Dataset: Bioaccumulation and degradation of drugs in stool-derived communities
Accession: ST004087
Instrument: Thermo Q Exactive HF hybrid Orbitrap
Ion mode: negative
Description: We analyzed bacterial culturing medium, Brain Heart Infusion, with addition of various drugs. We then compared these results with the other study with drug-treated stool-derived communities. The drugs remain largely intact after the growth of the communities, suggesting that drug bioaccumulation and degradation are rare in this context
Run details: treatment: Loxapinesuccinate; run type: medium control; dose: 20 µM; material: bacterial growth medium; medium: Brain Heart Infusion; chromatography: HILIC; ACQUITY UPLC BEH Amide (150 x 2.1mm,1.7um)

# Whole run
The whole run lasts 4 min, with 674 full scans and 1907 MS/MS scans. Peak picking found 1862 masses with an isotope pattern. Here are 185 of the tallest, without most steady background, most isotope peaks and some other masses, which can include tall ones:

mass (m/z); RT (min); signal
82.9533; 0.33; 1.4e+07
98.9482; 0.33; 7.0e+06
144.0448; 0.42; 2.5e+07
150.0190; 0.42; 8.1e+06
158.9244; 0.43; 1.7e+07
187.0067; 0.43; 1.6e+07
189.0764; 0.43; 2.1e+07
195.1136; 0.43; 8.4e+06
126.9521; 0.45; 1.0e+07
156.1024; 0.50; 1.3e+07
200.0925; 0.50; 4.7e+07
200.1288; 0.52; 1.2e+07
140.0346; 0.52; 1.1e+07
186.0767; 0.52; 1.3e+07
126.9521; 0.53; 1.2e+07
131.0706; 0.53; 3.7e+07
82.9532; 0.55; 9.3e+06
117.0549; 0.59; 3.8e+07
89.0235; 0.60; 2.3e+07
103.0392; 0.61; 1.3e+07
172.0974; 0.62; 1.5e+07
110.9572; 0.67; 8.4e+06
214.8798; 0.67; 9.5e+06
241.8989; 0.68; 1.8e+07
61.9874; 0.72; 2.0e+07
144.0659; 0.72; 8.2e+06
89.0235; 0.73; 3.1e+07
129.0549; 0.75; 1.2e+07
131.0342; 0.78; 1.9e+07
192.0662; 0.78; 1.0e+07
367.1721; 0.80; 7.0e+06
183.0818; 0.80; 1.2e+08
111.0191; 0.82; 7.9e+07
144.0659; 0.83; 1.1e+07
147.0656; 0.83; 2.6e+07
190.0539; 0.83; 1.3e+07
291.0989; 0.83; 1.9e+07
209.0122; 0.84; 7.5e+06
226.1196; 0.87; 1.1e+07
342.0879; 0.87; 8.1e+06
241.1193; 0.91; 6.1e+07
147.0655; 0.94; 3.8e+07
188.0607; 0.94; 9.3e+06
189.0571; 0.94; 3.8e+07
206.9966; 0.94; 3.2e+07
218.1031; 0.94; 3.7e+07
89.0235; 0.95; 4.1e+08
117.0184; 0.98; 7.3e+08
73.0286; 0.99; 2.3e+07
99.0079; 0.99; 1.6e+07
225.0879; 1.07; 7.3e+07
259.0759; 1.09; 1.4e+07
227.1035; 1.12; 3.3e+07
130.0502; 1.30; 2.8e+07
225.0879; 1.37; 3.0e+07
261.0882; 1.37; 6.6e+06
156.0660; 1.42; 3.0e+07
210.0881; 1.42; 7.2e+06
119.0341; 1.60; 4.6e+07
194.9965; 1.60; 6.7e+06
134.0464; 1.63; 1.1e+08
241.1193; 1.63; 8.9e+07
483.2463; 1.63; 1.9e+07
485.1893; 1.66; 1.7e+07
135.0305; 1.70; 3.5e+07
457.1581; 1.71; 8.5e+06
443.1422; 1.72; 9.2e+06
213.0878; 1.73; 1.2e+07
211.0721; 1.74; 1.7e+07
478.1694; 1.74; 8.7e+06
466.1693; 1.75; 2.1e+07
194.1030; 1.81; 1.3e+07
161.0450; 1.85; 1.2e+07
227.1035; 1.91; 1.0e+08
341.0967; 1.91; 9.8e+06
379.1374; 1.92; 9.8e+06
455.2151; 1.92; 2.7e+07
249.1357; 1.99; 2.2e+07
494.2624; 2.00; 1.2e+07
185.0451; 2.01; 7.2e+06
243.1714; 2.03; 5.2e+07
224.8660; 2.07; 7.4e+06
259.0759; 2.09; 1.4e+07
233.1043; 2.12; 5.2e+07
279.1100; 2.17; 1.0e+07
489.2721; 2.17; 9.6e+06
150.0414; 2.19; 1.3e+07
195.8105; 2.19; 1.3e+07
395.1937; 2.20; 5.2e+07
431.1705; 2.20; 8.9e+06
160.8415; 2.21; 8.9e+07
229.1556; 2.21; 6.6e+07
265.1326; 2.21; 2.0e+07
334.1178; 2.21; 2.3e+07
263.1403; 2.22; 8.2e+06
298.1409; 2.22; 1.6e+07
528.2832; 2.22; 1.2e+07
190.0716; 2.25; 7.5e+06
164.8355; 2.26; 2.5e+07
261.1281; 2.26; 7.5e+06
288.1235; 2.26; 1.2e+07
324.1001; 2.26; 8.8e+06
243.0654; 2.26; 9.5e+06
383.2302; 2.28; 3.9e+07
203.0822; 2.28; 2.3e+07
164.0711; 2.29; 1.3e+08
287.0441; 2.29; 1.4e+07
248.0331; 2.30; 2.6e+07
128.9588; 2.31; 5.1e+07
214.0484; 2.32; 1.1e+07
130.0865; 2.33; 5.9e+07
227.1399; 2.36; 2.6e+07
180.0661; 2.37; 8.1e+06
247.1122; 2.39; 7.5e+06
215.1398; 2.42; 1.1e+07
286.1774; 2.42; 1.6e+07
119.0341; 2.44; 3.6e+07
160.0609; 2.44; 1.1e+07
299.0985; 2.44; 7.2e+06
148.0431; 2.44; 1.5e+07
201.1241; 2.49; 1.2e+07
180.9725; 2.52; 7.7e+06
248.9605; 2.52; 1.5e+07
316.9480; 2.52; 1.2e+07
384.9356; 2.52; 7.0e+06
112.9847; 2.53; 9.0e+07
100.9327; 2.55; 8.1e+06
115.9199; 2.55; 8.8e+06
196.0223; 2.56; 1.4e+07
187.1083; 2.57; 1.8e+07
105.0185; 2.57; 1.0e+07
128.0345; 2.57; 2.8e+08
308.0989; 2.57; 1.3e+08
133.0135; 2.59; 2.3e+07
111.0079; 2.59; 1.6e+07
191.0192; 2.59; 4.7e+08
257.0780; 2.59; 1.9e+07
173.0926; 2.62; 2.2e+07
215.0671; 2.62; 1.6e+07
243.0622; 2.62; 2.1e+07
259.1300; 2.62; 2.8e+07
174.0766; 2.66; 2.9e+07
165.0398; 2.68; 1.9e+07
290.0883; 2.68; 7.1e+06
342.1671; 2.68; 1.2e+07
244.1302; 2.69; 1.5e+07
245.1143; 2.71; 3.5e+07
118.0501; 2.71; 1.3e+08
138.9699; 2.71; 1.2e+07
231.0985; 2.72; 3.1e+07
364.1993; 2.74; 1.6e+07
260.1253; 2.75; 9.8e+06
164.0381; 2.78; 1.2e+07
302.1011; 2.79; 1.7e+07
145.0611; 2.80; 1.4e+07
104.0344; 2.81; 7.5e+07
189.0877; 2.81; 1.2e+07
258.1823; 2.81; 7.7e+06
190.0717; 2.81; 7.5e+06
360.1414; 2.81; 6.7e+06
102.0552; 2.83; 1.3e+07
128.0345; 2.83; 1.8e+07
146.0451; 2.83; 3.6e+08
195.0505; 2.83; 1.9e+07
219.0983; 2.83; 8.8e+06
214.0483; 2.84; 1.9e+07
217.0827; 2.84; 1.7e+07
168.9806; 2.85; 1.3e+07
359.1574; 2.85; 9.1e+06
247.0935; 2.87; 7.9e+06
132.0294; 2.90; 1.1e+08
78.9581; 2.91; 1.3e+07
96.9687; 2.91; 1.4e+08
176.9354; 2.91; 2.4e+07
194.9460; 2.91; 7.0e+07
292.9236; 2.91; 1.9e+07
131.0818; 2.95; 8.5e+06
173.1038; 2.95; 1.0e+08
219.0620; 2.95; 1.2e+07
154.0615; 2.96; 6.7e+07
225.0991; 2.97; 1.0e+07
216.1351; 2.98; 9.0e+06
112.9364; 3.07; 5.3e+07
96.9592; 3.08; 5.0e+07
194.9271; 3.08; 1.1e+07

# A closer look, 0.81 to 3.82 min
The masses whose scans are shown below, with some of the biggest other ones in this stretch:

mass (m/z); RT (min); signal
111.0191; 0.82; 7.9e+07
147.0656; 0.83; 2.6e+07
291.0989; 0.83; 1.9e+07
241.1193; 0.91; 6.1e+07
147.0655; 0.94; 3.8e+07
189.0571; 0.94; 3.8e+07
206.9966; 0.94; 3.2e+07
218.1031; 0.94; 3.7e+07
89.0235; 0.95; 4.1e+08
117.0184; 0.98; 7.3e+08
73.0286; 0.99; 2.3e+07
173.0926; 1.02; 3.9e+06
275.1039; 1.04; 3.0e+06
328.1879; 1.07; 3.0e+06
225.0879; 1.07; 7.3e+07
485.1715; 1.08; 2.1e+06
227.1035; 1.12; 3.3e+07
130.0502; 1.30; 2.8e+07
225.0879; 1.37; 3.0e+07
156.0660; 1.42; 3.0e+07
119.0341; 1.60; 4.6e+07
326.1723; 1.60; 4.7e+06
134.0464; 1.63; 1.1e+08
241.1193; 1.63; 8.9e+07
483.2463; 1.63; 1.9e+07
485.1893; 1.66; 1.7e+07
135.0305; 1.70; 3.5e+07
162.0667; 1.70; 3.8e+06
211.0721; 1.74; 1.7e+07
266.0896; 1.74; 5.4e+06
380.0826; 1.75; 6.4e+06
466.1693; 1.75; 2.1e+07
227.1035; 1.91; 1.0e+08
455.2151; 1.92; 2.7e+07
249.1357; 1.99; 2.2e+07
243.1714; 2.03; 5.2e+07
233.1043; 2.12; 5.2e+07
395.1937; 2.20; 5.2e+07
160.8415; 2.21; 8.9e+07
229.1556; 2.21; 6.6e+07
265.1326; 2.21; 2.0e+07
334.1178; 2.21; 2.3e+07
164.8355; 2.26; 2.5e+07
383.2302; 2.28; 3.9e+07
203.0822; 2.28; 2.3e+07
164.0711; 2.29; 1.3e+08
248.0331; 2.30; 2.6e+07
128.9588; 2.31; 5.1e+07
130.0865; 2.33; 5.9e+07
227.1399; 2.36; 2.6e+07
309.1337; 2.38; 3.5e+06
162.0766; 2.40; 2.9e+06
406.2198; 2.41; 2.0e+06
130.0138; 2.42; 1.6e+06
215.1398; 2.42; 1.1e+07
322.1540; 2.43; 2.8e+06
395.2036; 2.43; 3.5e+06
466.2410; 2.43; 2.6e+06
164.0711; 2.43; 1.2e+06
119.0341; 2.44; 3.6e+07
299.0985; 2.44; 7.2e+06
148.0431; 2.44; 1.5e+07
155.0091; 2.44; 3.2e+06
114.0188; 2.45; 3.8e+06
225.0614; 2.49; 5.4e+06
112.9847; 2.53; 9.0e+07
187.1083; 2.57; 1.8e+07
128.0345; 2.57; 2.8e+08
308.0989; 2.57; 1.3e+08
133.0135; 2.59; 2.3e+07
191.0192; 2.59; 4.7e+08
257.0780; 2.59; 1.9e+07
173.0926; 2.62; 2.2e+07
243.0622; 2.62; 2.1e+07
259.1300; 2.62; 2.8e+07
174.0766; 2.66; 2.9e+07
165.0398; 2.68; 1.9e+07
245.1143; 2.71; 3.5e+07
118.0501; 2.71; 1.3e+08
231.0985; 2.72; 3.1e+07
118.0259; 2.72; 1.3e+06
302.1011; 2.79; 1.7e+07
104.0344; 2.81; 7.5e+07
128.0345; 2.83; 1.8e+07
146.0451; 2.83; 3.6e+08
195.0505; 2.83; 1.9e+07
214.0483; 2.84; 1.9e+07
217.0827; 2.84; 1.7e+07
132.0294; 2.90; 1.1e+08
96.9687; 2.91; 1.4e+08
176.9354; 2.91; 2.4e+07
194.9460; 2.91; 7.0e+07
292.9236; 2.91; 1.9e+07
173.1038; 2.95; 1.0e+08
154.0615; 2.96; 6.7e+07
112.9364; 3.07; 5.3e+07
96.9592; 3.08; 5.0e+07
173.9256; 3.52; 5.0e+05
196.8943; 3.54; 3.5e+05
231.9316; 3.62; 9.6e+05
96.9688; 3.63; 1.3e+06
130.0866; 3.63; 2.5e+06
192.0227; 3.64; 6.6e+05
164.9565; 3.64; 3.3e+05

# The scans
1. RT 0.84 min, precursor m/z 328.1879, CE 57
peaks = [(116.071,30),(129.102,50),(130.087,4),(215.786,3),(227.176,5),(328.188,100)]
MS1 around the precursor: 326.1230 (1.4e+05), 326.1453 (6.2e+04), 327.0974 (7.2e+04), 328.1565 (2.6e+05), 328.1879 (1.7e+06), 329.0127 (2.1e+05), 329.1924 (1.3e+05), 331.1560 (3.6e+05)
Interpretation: The ion is C15H26N3O5-. Estimated probability 0.94.
Peak assignments: 328.188: C15H26N3O5- precursor | 227.176: C12H23N2O2- | 130.087: C6H12NO2- | 129.102: C6H13N2O- | 116.071: C5H10NO2-

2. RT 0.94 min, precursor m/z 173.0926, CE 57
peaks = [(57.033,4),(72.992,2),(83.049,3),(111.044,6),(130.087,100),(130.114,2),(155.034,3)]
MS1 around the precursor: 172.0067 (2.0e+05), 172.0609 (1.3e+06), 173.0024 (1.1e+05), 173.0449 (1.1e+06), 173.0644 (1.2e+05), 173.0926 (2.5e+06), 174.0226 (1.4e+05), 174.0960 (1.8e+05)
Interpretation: Likely formula C7H14N2O3 ([M-H]-, ion C7H13N2O3-). Estimated probability 0.99.
Peak assignments: 130.087: C6H12NO2- (loss of HNCO) | 111.044: C6H7O2- (loss of CH6N2O)
Ranked candidates for C7H14N2O3 [M-H]-: CC(C)CC(NC(N)=O)C(=O)O: 19% | 2-(carbamoylamino)-3-methylpentanoic acid, CCC(C)C(NC(N)=O)C(=O)O: 15% | none of these: 66%

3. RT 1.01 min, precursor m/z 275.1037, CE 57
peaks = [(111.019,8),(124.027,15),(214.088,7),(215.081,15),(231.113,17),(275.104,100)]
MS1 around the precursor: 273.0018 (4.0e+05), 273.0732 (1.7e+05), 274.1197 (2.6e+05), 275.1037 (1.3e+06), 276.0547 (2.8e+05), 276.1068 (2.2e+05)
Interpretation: Ion formula probably C14H15N2O4-. This scan alone may not settle the call. Estimated probability 0.76.
Peak assignments: 275.104: C14H15N2O4- precursor | 231.113: C13H15N2O2- (loss of CO2) | 215.081: C12H11N2O2- (loss of C2H4O2) | 111.019: C4H3N2O2-

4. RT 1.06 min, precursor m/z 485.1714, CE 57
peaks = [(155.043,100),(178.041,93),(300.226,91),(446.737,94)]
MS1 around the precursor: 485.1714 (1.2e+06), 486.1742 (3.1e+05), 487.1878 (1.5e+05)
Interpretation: Ion formula probably C28H25N2O6-. Estimated probability 0.54.

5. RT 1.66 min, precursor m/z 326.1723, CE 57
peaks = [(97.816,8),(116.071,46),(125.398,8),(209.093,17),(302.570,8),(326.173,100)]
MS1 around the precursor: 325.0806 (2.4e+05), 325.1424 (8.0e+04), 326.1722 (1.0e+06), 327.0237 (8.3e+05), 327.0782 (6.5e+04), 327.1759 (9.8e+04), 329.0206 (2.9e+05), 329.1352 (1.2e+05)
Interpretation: The ion is C15H24N3O5-. This scan alone may not settle the call. Estimated probability 0.96.
Peak assignments: 326.173: C15H24N3O5- precursor | 209.093: C10H13N2O3- | 116.071: C5H10NO2-

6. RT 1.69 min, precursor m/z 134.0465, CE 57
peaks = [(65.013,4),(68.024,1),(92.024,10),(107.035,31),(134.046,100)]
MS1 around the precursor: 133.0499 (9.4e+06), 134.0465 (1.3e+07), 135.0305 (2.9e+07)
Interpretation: [M-H]- of C5H5N5; best candidate, uncertain: Adenine, Nc1nc[nH]c2ncnc1-2. This scan alone may not settle the call. Estimated probability 0.61.
Peak assignments: 134.046: C5H4N5- precursor | 107.035: C4H3N4- (loss of HCN) | 92.024: C4H2N3- (loss of CH2N2) | 65.013: C3HN2- (loss of C2H3N3)
Ranked candidates for C5H5N5 [M-H]-: Adenine, Nc1nc[nH]c2ncnc1-2: 61% | none of these: 39%

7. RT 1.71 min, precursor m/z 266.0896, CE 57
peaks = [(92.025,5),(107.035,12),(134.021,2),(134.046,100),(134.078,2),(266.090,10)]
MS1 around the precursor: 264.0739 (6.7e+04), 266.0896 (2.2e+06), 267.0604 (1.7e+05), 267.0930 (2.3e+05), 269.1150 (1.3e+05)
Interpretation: Likely Adenosine, Nc1ncnc2c1ncn2C1OC(CO)C(O)C1O (C10H13N5O4, [M-H]-). Estimated probability 0.78.
Peak assignments: 266.090: C10H12N5O4- precursor | 134.046: C5H4N5- deprotonated adenine | 92.025: C4H2N3-
Ranked candidates for C10H13N5O4 [M-H]-: Adenosine, Nc1ncnc2c1ncn2C1OC(CO)C(O)C1O: 78% | none of these: 22%

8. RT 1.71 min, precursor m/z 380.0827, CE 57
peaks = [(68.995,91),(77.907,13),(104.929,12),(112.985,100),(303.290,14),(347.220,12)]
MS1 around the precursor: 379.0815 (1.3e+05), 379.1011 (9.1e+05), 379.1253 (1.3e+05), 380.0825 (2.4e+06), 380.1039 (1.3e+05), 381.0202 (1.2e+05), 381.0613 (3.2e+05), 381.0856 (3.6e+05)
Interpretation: Elutes with scan 7, and the two masses fit one molecule, C10H13N5O4, as [M-H]- there and [M+CF3COO]- here. Likely Adenosine, Nc1ncnc2c1ncn2C1OC(CO)C(O)C1O (C10H13N5O4, [M+CF3COO]-). This ion alone may not settle the call. Estimated probability 0.73.
Peak assignments: 112.985: C2F3O2- | 68.995: CF3-

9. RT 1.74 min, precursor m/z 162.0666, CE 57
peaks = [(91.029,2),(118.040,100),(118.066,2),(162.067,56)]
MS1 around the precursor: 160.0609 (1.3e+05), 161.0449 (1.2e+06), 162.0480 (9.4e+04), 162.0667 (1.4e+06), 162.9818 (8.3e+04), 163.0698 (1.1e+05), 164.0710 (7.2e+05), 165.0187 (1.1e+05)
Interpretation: Ion formula probably C8H8N3O-. Estimated probability 0.72.
Peak assignments: 162.067: C8H8N3O- precursor | 118.040: C6H4N3- (loss of C2H4O)

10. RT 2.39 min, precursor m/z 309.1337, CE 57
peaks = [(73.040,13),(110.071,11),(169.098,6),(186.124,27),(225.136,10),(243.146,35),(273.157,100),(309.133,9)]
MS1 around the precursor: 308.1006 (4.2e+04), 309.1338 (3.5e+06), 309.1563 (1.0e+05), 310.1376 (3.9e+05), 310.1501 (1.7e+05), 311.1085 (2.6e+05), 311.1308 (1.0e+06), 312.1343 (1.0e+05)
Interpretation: Likely formula C11H22N4O4 ([M+Cl]-, ion C11H22ClN4O4-). Estimated probability 0.72.
Peak assignments: 309.133: C11H22ClN4O4- precursor | 273.157: C11H21N4O4- (loss of HCl) | 243.146: C10H19N4O3- (loss of CH3ClO) | 225.136: C9H22ClN2O2- (loss of C2N2O2) | 186.124: C8H16N3O2- | 169.098: C8H13N2O2- | 110.071: C5H8N3- | 73.040: C2H5N2O-
Ranked candidates for C11H22N4O4 [M+Cl]-: CC(C)CC(NC(=O)C(N)CO)C(=O)NCC(N)=O: 15% | CCC(C)C(NC(=O)C(N)CO)C(=O)NCC(N)=O (in silico): 6% | none of these: 79%

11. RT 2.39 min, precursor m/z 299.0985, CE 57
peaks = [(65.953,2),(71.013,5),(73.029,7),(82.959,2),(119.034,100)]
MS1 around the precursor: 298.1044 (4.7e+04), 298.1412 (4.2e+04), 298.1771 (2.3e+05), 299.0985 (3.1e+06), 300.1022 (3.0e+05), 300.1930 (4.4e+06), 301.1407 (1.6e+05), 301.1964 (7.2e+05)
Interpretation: Precursor loses C6H12O6 to 119.034. Candidate ion formulas, none certain: C10H19O10- 0.72; C11H15N4O6- 0.27. If C10H19O10-: fragments: 119.034 C4H7O4-, 73.029 C3H5O2-, 71.013 C3H3O2-. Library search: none.

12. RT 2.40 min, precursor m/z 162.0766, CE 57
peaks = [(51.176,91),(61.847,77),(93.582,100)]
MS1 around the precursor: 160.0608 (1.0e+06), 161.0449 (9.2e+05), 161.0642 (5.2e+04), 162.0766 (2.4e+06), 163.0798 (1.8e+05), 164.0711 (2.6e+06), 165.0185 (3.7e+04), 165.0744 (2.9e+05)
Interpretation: Ion formula probably C6H12NO4-. This ion alone may not settle the call. Some main peaks are unassigned, so the spectrum may be mixed.

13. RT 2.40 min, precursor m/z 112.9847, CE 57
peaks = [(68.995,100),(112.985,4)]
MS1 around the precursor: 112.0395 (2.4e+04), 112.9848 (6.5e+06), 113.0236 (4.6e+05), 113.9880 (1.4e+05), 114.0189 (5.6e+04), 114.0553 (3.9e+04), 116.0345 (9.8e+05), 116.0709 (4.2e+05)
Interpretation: Likely Trifluoroacetic acid, O=C(O)C(F)(F)F (C2HF3O2, [M-H]-). Estimated probability 0.82.
Peak assignments: 112.985: C2F3O2- precursor | 68.995: CF3- (loss of CO2)
Ranked candidates for C2HF3O2 [M-H]-: Trifluoroacetic acid, O=C(O)C(F)(F)F: 82% | none of these: 18%

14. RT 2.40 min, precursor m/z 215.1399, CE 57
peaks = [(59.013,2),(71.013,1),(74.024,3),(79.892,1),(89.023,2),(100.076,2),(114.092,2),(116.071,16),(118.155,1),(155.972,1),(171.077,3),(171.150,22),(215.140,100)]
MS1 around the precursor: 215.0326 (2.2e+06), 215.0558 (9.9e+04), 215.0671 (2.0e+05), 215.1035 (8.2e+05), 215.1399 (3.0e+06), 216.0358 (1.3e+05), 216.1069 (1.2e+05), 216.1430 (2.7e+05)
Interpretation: Tentatively Valylvaline, CC(C)C(N)C(=O)NC(C(=O)O)C(C)C or a related isomer (C10H20N2O3, [M-H]-). Estimated probability 0.54. Class: Carboxylic acids and derivatives. The spectrum may be mixed.
Peak assignments: 215.140: C10H19N2O3- precursor | 171.150: C9H19N2O- (loss of CO2) | 171.077: C7H11N2O3- (loss of C3H8) | 116.071: C5H10NO2- (loss of C5H9NO) | 114.092: C6H12NO- | 100.076: C5H10NO- | 89.023: C3H5O3- | 74.024: C2H4NO2- | 71.013: C3H3O2- | 59.013: C2H3O2-

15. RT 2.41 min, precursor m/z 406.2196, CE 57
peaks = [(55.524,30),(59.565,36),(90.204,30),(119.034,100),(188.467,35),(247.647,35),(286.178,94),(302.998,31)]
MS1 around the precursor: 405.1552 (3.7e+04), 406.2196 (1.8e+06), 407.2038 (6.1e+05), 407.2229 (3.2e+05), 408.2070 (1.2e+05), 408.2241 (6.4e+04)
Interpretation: Ion formula probably C15H37NO9P-. This scan alone may not settle the call. Some main peaks are unassigned, so the spectrum may be mixed.

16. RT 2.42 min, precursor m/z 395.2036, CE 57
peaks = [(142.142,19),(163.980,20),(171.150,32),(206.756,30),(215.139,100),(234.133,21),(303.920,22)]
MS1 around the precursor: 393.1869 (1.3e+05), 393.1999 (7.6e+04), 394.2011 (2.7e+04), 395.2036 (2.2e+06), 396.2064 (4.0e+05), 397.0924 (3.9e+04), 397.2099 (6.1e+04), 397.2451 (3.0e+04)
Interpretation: Precursor loses C6H12O6 to 215.139. Candidate ion formulas, none certain: C17H35N2O4S2- 0.17. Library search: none.

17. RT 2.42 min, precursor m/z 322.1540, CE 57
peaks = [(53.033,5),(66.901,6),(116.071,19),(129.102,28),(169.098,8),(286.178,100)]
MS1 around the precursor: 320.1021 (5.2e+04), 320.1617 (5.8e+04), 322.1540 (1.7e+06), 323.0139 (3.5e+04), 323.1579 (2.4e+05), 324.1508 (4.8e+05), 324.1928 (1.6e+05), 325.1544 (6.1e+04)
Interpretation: Likely formula C13H25N3O4 ([M+Cl]-, ion C13H25ClN3O4-).

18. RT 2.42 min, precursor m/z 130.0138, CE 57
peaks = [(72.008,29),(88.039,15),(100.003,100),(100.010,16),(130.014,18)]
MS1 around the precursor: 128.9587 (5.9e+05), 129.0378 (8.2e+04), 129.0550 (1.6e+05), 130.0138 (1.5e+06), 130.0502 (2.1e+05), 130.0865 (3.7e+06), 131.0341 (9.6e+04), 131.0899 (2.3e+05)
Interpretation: Likely formula C4H5NO4 ([M-H]-, ion C4H4NO4-). Estimated probability 0.85. The spectrum may be mixed.
Peak assignments: 130.014: C4H4NO4- precursor | 100.003: C3H2NO3- (loss of CH2O) | 72.008: C2H2NO2- (loss of C2H2O2)

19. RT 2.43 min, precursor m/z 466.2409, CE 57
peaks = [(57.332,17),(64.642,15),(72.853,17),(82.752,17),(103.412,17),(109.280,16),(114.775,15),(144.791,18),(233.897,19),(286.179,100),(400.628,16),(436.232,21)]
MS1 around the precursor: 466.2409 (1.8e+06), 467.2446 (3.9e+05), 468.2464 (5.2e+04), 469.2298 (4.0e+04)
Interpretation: Ion formula probably C17H41NO11P-. This ion alone may not settle the call. Some main peaks are unassigned, so the spectrum may be mixed.

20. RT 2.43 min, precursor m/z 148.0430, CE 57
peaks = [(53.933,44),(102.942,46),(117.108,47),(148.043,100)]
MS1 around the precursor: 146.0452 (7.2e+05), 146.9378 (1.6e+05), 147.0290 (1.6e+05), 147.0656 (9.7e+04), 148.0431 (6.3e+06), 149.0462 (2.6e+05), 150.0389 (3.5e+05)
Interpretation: Ion formula probably C5H10NO2S-. Some main peaks are unassigned, so the spectrum may be mixed.

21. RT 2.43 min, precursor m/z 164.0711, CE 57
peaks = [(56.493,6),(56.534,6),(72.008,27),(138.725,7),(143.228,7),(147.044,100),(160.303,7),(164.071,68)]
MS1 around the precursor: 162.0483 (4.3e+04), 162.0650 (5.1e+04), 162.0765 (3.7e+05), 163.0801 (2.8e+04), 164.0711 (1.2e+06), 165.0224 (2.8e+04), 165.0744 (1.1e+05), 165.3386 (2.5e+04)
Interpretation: [M-H]- of C9H11NO2: Phenylalanine, NC(Cc1ccccc1)C(=O)O. Estimated probability 0.97.
Peak assignments: 164.071: C9H10NO2- precursor | 147.044: C9H7O2- (loss of NH3) | 72.008: C2H2NO2- (loss of C7H8)
Ranked candidates for C9H11NO2 [M-H]-: Phenylalanine, NC(Cc1ccccc1)C(=O)O: 97% | none of these: 3%

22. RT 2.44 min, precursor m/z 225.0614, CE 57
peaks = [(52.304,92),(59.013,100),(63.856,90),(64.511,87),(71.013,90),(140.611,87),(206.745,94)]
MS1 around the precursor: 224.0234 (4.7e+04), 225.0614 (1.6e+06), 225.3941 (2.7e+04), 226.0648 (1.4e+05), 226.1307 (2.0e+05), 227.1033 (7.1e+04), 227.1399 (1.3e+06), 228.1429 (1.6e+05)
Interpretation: Ion formula probably C7H13O8-. Some main peaks are unassigned, so the spectrum may be mixed.

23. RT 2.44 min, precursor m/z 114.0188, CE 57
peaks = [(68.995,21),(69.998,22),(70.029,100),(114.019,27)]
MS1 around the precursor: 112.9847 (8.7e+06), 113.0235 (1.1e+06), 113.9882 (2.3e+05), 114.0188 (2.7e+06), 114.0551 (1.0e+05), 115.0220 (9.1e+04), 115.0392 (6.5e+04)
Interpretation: Likely formula C4H5NO3 ([M-H]-, ion C4H4NO3-). Estimated probability 0.81.
Peak assignments: 114.019: C4H4NO3- precursor | 70.029: C3H4NO- (loss of CO2)
Ranked candidates for C4H5NO3 [M-H]-: Maleamic acid, NC(=O)C=CC(=O)O: 37% | 4-hydroxyiminobut-2-enoic acid, O=C(O)C=CC=NO: 5% | 4-oxoazetidine-2-carboxylic acid, O=C1CC(C(=O)O)N1: 5% | none of these: 53%

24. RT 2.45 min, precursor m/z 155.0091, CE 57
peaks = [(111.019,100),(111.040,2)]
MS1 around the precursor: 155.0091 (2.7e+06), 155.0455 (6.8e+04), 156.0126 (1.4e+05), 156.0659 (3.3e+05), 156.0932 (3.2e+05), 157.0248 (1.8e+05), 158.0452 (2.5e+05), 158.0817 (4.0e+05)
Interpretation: [M-H]- of C5H4N2O4; best candidate, uncertain: Orotic acid, O=C(O)c1cc(O)nc(O)n1. Estimated probability 0.56. Class: Diazines.
Peak assignments: 111.019: C4H3N2O2- (loss of CO2)
Ranked candidates for C5H4N2O4 [M-H]-: Orotic acid, O=C(O)c1cc(O)nc(O)n1: 56% | none of these: 44%

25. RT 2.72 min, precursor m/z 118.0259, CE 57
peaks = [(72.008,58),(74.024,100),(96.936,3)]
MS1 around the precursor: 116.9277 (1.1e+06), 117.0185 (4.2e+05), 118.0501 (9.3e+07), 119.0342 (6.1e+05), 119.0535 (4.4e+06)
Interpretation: Ion formula probably C2H4N3O3-. The spectrum may be mixed.

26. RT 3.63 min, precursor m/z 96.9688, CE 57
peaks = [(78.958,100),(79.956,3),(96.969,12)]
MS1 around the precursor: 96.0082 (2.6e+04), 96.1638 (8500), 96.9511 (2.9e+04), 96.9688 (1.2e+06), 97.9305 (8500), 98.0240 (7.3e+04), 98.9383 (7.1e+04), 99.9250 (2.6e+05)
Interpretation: Ion formula probably CH2ClO3-. This scan alone may not settle the call. Estimated probability 0.78.
Peak assignments: 96.969: CH2ClO3- precursor | 78.958: CClO2- (loss of H2O)

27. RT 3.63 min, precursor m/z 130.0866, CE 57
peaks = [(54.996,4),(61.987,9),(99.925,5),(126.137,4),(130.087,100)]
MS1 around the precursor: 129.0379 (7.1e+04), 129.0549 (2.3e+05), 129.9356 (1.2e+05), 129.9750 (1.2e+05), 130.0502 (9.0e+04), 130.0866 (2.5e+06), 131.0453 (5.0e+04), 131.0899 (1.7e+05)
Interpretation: Ion formula probably C6H12NO2-.

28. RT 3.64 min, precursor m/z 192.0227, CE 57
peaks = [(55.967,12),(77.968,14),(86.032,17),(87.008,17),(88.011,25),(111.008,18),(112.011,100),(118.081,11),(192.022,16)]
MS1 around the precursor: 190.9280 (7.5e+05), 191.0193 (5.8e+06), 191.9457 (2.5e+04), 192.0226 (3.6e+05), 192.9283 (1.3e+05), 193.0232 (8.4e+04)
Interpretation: Ion formula probably C6H7O7-. The selected precursor is its M+1 isotope peak.

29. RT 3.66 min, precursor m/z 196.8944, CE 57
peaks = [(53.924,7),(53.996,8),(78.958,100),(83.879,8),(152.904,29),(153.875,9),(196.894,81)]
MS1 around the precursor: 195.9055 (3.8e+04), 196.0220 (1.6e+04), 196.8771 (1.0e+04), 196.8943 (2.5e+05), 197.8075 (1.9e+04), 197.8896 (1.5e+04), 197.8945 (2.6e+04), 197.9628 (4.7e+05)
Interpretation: Reads as inorganic or metal-containing ion. Estimated probability 0.65.

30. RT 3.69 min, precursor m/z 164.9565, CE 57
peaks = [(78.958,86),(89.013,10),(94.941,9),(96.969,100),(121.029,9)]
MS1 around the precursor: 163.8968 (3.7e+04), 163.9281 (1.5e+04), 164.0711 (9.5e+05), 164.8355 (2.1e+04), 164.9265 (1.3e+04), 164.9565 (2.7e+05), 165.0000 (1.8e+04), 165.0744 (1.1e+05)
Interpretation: Reads as inorganic or metal-containing ion. Estimated probability 0.65.

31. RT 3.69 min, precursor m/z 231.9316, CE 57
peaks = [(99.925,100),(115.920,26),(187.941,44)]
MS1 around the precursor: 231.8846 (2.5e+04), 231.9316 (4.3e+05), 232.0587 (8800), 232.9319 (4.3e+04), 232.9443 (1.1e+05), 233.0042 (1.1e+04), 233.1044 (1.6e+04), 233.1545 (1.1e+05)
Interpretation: Reads as inorganic or metal-containing ion. This scan alone may not settle the call. Estimated probability 0.78.

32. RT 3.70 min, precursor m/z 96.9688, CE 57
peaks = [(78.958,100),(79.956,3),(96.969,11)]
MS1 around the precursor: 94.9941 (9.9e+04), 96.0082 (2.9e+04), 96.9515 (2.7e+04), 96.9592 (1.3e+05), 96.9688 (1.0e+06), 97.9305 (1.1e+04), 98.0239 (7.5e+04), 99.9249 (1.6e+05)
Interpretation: Ion formula probably CH2ClO3-. This scan alone may not settle the call. Estimated probability 0.78.
Peak assignments: 96.969: CH2ClO3- precursor | 78.958: CClO2- (loss of H2O)

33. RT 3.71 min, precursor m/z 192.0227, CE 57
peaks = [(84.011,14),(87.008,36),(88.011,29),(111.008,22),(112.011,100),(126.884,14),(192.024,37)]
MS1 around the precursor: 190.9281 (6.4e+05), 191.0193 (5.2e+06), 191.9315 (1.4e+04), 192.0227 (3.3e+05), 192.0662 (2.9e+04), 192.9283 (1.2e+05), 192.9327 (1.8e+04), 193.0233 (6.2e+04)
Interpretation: Ion formula probably C6H7O7-. The selected precursor is its M+1 isotope peak.

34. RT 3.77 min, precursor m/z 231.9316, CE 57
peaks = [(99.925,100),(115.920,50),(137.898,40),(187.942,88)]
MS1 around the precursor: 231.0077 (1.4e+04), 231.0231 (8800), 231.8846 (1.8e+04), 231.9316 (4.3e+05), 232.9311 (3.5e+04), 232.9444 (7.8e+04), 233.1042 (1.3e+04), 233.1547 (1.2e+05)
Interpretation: Reads as inorganic or metal-containing ion. Estimated probability 0.65.

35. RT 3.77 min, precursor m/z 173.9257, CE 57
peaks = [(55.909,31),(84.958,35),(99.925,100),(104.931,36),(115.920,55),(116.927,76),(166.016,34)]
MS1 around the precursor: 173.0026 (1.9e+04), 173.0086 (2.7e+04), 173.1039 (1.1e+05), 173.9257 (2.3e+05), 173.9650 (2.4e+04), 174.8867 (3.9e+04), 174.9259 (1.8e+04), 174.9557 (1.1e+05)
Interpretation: Reads as metal adduct ion. Estimated probability 0.86.

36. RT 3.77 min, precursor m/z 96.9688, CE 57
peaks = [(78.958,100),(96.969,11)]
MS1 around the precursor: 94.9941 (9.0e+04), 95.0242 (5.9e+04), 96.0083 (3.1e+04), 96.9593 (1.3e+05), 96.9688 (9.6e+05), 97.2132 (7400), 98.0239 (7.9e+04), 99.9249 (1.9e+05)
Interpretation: Ion formula probably CH2ClO3-. This scan alone may not settle the call. Estimated probability 0.79.
Peak assignments: 96.969: CH2ClO3- precursor | 78.958: CClO2- (loss of H2O)

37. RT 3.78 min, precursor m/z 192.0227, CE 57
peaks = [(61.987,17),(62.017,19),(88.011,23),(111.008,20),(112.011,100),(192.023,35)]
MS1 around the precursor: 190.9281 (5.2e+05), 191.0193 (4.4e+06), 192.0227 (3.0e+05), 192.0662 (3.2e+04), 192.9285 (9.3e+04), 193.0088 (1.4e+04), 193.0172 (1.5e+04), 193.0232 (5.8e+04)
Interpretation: The ion is C6H7O7-. The selected precursor is its M+1 isotope peak.

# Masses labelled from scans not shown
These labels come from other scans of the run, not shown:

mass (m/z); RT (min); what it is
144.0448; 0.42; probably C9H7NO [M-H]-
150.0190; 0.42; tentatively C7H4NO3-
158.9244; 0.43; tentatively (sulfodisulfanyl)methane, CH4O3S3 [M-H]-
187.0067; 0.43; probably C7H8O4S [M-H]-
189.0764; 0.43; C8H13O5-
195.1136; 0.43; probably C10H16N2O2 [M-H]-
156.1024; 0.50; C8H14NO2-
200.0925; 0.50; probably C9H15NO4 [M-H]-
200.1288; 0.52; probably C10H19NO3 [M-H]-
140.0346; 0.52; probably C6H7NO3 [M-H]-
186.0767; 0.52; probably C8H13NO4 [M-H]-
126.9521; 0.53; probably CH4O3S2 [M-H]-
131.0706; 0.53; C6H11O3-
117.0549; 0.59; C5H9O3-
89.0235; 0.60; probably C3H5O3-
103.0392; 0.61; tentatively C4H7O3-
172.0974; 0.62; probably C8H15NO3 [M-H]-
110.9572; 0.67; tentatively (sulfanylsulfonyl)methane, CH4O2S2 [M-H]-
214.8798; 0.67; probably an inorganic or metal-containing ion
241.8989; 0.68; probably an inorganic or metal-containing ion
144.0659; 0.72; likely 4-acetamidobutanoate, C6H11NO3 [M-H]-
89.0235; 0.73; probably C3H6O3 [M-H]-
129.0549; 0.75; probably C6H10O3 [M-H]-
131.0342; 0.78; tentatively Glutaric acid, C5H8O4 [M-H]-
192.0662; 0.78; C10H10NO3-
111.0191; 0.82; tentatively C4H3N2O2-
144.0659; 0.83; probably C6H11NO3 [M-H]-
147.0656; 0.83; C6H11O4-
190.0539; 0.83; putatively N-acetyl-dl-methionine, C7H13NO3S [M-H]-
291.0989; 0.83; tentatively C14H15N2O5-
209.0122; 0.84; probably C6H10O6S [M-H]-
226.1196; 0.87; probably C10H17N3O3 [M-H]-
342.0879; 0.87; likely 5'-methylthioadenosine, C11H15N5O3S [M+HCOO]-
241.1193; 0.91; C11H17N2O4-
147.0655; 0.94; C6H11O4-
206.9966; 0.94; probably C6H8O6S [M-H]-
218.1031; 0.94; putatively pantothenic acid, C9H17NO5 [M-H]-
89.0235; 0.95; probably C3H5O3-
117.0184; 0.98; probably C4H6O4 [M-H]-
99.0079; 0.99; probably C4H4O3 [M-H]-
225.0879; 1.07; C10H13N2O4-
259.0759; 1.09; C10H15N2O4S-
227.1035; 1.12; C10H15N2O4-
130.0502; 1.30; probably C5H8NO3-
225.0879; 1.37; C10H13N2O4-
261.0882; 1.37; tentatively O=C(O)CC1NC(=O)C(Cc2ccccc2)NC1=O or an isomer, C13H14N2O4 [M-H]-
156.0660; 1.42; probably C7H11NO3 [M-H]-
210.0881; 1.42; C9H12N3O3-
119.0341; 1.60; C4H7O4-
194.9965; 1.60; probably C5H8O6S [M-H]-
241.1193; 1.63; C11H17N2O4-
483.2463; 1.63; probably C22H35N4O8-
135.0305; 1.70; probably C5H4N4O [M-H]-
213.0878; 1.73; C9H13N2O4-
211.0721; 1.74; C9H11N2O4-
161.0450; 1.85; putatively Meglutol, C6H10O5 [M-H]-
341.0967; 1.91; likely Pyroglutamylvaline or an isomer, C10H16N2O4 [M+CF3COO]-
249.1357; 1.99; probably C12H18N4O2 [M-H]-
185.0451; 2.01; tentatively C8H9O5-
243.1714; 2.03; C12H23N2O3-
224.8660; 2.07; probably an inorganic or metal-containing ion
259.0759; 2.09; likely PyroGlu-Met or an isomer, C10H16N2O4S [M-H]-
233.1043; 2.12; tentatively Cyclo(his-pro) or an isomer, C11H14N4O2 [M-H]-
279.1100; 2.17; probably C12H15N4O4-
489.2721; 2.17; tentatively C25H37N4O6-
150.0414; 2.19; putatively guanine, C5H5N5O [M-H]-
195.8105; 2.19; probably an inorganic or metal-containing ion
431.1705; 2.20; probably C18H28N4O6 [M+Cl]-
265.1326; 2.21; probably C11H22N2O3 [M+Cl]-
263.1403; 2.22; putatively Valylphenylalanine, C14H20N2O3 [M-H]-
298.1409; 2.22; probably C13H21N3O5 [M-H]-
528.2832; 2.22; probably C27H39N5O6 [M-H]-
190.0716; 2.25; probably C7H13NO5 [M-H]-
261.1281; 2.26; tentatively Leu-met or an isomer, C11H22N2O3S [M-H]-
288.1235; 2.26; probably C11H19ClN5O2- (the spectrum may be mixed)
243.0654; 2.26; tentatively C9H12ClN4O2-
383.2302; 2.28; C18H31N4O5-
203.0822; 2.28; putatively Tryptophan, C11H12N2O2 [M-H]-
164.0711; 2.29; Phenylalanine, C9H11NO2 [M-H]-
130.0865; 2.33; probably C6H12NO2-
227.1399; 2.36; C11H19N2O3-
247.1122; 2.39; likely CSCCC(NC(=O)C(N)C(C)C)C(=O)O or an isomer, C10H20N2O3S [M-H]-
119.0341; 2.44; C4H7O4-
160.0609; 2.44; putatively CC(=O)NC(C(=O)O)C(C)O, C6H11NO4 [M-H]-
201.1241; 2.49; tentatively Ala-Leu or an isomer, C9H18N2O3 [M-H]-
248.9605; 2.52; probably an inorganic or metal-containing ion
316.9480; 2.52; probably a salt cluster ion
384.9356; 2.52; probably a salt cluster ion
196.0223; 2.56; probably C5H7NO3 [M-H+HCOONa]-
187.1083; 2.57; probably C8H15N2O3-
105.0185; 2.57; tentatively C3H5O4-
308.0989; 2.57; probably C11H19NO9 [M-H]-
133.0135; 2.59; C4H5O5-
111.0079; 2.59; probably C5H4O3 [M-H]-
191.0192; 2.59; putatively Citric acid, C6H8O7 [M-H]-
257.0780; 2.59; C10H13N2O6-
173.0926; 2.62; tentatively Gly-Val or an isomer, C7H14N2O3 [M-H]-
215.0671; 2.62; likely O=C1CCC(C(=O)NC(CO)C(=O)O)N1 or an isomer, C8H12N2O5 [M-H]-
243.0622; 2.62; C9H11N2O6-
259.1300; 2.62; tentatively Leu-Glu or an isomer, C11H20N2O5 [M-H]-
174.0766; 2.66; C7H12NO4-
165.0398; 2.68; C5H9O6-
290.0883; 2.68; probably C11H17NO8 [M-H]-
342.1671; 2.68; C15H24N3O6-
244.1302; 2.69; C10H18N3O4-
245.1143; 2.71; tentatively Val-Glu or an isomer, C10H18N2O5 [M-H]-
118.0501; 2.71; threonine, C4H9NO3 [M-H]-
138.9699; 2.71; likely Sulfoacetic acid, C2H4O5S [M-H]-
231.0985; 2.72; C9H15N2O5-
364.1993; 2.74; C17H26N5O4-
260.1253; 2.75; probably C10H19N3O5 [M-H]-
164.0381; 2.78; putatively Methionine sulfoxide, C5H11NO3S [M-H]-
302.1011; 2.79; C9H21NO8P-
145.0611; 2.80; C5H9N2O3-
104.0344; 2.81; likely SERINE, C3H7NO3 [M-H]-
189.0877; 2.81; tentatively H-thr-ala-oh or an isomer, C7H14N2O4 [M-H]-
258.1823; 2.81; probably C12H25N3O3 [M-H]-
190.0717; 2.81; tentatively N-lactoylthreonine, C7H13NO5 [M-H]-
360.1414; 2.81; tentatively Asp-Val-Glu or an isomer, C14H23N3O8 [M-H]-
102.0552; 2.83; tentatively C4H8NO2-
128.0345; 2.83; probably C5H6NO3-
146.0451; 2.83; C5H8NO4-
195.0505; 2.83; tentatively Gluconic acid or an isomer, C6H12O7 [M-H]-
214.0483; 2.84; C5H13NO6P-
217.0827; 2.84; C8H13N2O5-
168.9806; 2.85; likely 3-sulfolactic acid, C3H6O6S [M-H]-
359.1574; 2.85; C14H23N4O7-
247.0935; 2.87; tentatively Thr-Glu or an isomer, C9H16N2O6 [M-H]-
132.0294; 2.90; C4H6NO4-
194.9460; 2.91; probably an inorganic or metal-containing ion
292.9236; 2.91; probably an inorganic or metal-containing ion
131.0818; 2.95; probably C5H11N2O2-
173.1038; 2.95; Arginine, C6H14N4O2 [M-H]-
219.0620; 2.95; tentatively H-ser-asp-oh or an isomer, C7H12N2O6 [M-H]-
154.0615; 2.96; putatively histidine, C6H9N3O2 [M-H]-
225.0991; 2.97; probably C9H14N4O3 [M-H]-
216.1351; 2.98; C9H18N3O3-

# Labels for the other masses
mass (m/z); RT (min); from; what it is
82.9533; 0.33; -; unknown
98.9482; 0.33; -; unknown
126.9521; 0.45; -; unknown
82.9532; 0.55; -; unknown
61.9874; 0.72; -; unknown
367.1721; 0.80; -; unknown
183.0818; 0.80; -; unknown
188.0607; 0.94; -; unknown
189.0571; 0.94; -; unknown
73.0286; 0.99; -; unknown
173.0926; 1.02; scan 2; probably C7H14N2O3 [M-H]-
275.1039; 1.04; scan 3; tentatively C14H15N2O4-
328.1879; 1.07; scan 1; C15H26N3O5-
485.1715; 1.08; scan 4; tentatively C28H25N2O6-
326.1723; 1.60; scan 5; probably C15H24N3O5-
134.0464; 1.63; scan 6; tentatively Adenine, C5H5N5 [M-H]-
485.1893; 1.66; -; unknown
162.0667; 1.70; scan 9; tentatively C8H8N3O-
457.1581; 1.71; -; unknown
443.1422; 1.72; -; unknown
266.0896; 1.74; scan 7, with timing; probably [M-H]- of the molecule that gives 380.0826 (likely Adenosine)
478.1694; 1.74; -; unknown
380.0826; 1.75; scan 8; likely Adenosine, C10H13N5O4 [M+CF3COO]-
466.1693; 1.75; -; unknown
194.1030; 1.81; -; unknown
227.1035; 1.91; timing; probably [M-H]- of the molecule that gives 341.0967 (likely Pyroglutamylvaline or an isomer)
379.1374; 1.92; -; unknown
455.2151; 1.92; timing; probably [2M-H]- of the molecule that gives 341.0967 (likely Pyroglutamylvaline or an isomer)
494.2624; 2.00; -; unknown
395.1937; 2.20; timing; probably [M-H]- of the molecule that gives 431.1705 (C18H28N4O6)
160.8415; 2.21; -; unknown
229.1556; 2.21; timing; probably [M-H]- of the molecule that gives 265.1326 (C11H22N2O3)
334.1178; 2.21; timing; probably [M+Cl]- of the molecule that gives 298.1409 (C13H21N3O5)
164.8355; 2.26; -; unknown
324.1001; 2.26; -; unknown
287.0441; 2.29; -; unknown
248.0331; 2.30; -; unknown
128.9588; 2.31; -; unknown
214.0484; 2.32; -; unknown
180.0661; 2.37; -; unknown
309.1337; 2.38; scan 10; probably C11H22N4O4 [M+Cl]-
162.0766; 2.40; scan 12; tentatively C6H12NO4- (the spectrum may be mixed)
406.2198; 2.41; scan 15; tentatively C15H37NO9P- (the spectrum may be mixed)
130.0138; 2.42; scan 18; probably C4H5NO4 [M-H]- (the spectrum may be mixed)
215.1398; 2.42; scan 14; tentatively Valylvaline or an isomer, C10H20N2O3 [M-H]- (the spectrum may be mixed)
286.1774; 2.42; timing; probably [M-H]- of the molecule that gives 322.1540 (C13H25N3O4)
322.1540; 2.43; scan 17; probably C13H25N3O4 [M+Cl]-
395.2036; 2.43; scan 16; unknown
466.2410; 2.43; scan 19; tentatively C17H41NO11P- (the spectrum may be mixed)
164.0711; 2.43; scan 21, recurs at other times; Phenylalanine, C9H11NO2 [M-H]- (perhaps background, or a peak's tail)
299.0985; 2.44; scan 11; unknown
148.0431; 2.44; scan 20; tentatively C5H10NO2S- (the spectrum may be mixed)
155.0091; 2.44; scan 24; tentatively Orotic acid, C5H4N2O4 [M-H]-
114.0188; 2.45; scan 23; probably C4H5NO3 [M-H]-
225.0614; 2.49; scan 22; tentatively C7H13O8- (the spectrum may be mixed)
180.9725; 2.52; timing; probably [M-H+HCOONa]- of the molecule that gives 112.9847 (likely Trifluoroacetic acid), usually a lab contaminant
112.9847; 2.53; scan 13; likely Trifluoroacetic acid, C2HF3O2 [M-H]-, usually a lab contaminant
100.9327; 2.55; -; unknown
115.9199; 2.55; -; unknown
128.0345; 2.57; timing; probably [M-H]- of the molecule that gives 196.0223 (C5H7NO3)
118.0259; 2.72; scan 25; tentatively C2H4N3O3- (the spectrum may be mixed)
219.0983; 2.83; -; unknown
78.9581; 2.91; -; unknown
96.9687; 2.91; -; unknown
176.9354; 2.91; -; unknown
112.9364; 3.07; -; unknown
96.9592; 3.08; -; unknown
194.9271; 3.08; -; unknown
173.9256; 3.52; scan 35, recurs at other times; probably a metal adduct ion (perhaps background, or a peak's tail)
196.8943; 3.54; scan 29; probably an inorganic or metal-containing ion
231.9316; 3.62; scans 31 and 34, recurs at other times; probably an inorganic or metal-containing ion (perhaps background, or a peak's tail)
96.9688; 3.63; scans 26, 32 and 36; tentatively CH2ClO3-
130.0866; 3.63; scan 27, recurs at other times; tentatively C6H12NO2- (perhaps background, or a peak's tail)
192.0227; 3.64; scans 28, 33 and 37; perhaps an isotope peak of C6H7O7-
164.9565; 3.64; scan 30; probably an inorganic or metal-containing ion

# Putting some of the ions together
- At 1.75 min, 2 masses probably come from one molecule, likely Adenosine (C10H13N5O4): 380.0826 [M+CF3COO]- and 266.0896 [M-H]-.
- At 1.91 min, 3 masses probably come from one molecule, likely Pyroglutamylvaline or an isomer (C10H16N2O4): 341.0967 [M+CF3COO]-, 227.1035 [M-H]- and 455.2151 [2M-H]-.
- At 2.20 min, 2 masses probably come from one molecule, C18H28N4O6: 431.1705 [M+Cl]- and 395.1937 [M-H]-.
- At 2.21 min, 2 masses probably come from one molecule, C11H22N2O3: 265.1326 [M+Cl]- and 229.1556 [M-H]-.
- At 2.22 min, 2 masses probably come from one molecule, C13H21N3O5: 298.1409 [M-H]- and 334.1178 [M+Cl]-.
- At 2.43 min, 2 masses probably come from one molecule, C13H25N3O4: 322.1540 [M+Cl]- and 286.1774 [M-H]-.
- At 2.53 min, 2 masses probably come from one molecule, likely Trifluoroacetic acid (C2HF3O2), usually a lab contaminant: 112.9847 [M-H]- and 180.9725 [M-H+HCOONa]-.
- At 2.56 min, 2 masses probably come from one molecule, C5H7NO3: 196.0223 [M-H+HCOONa]- and 128.0345 [M-H]-.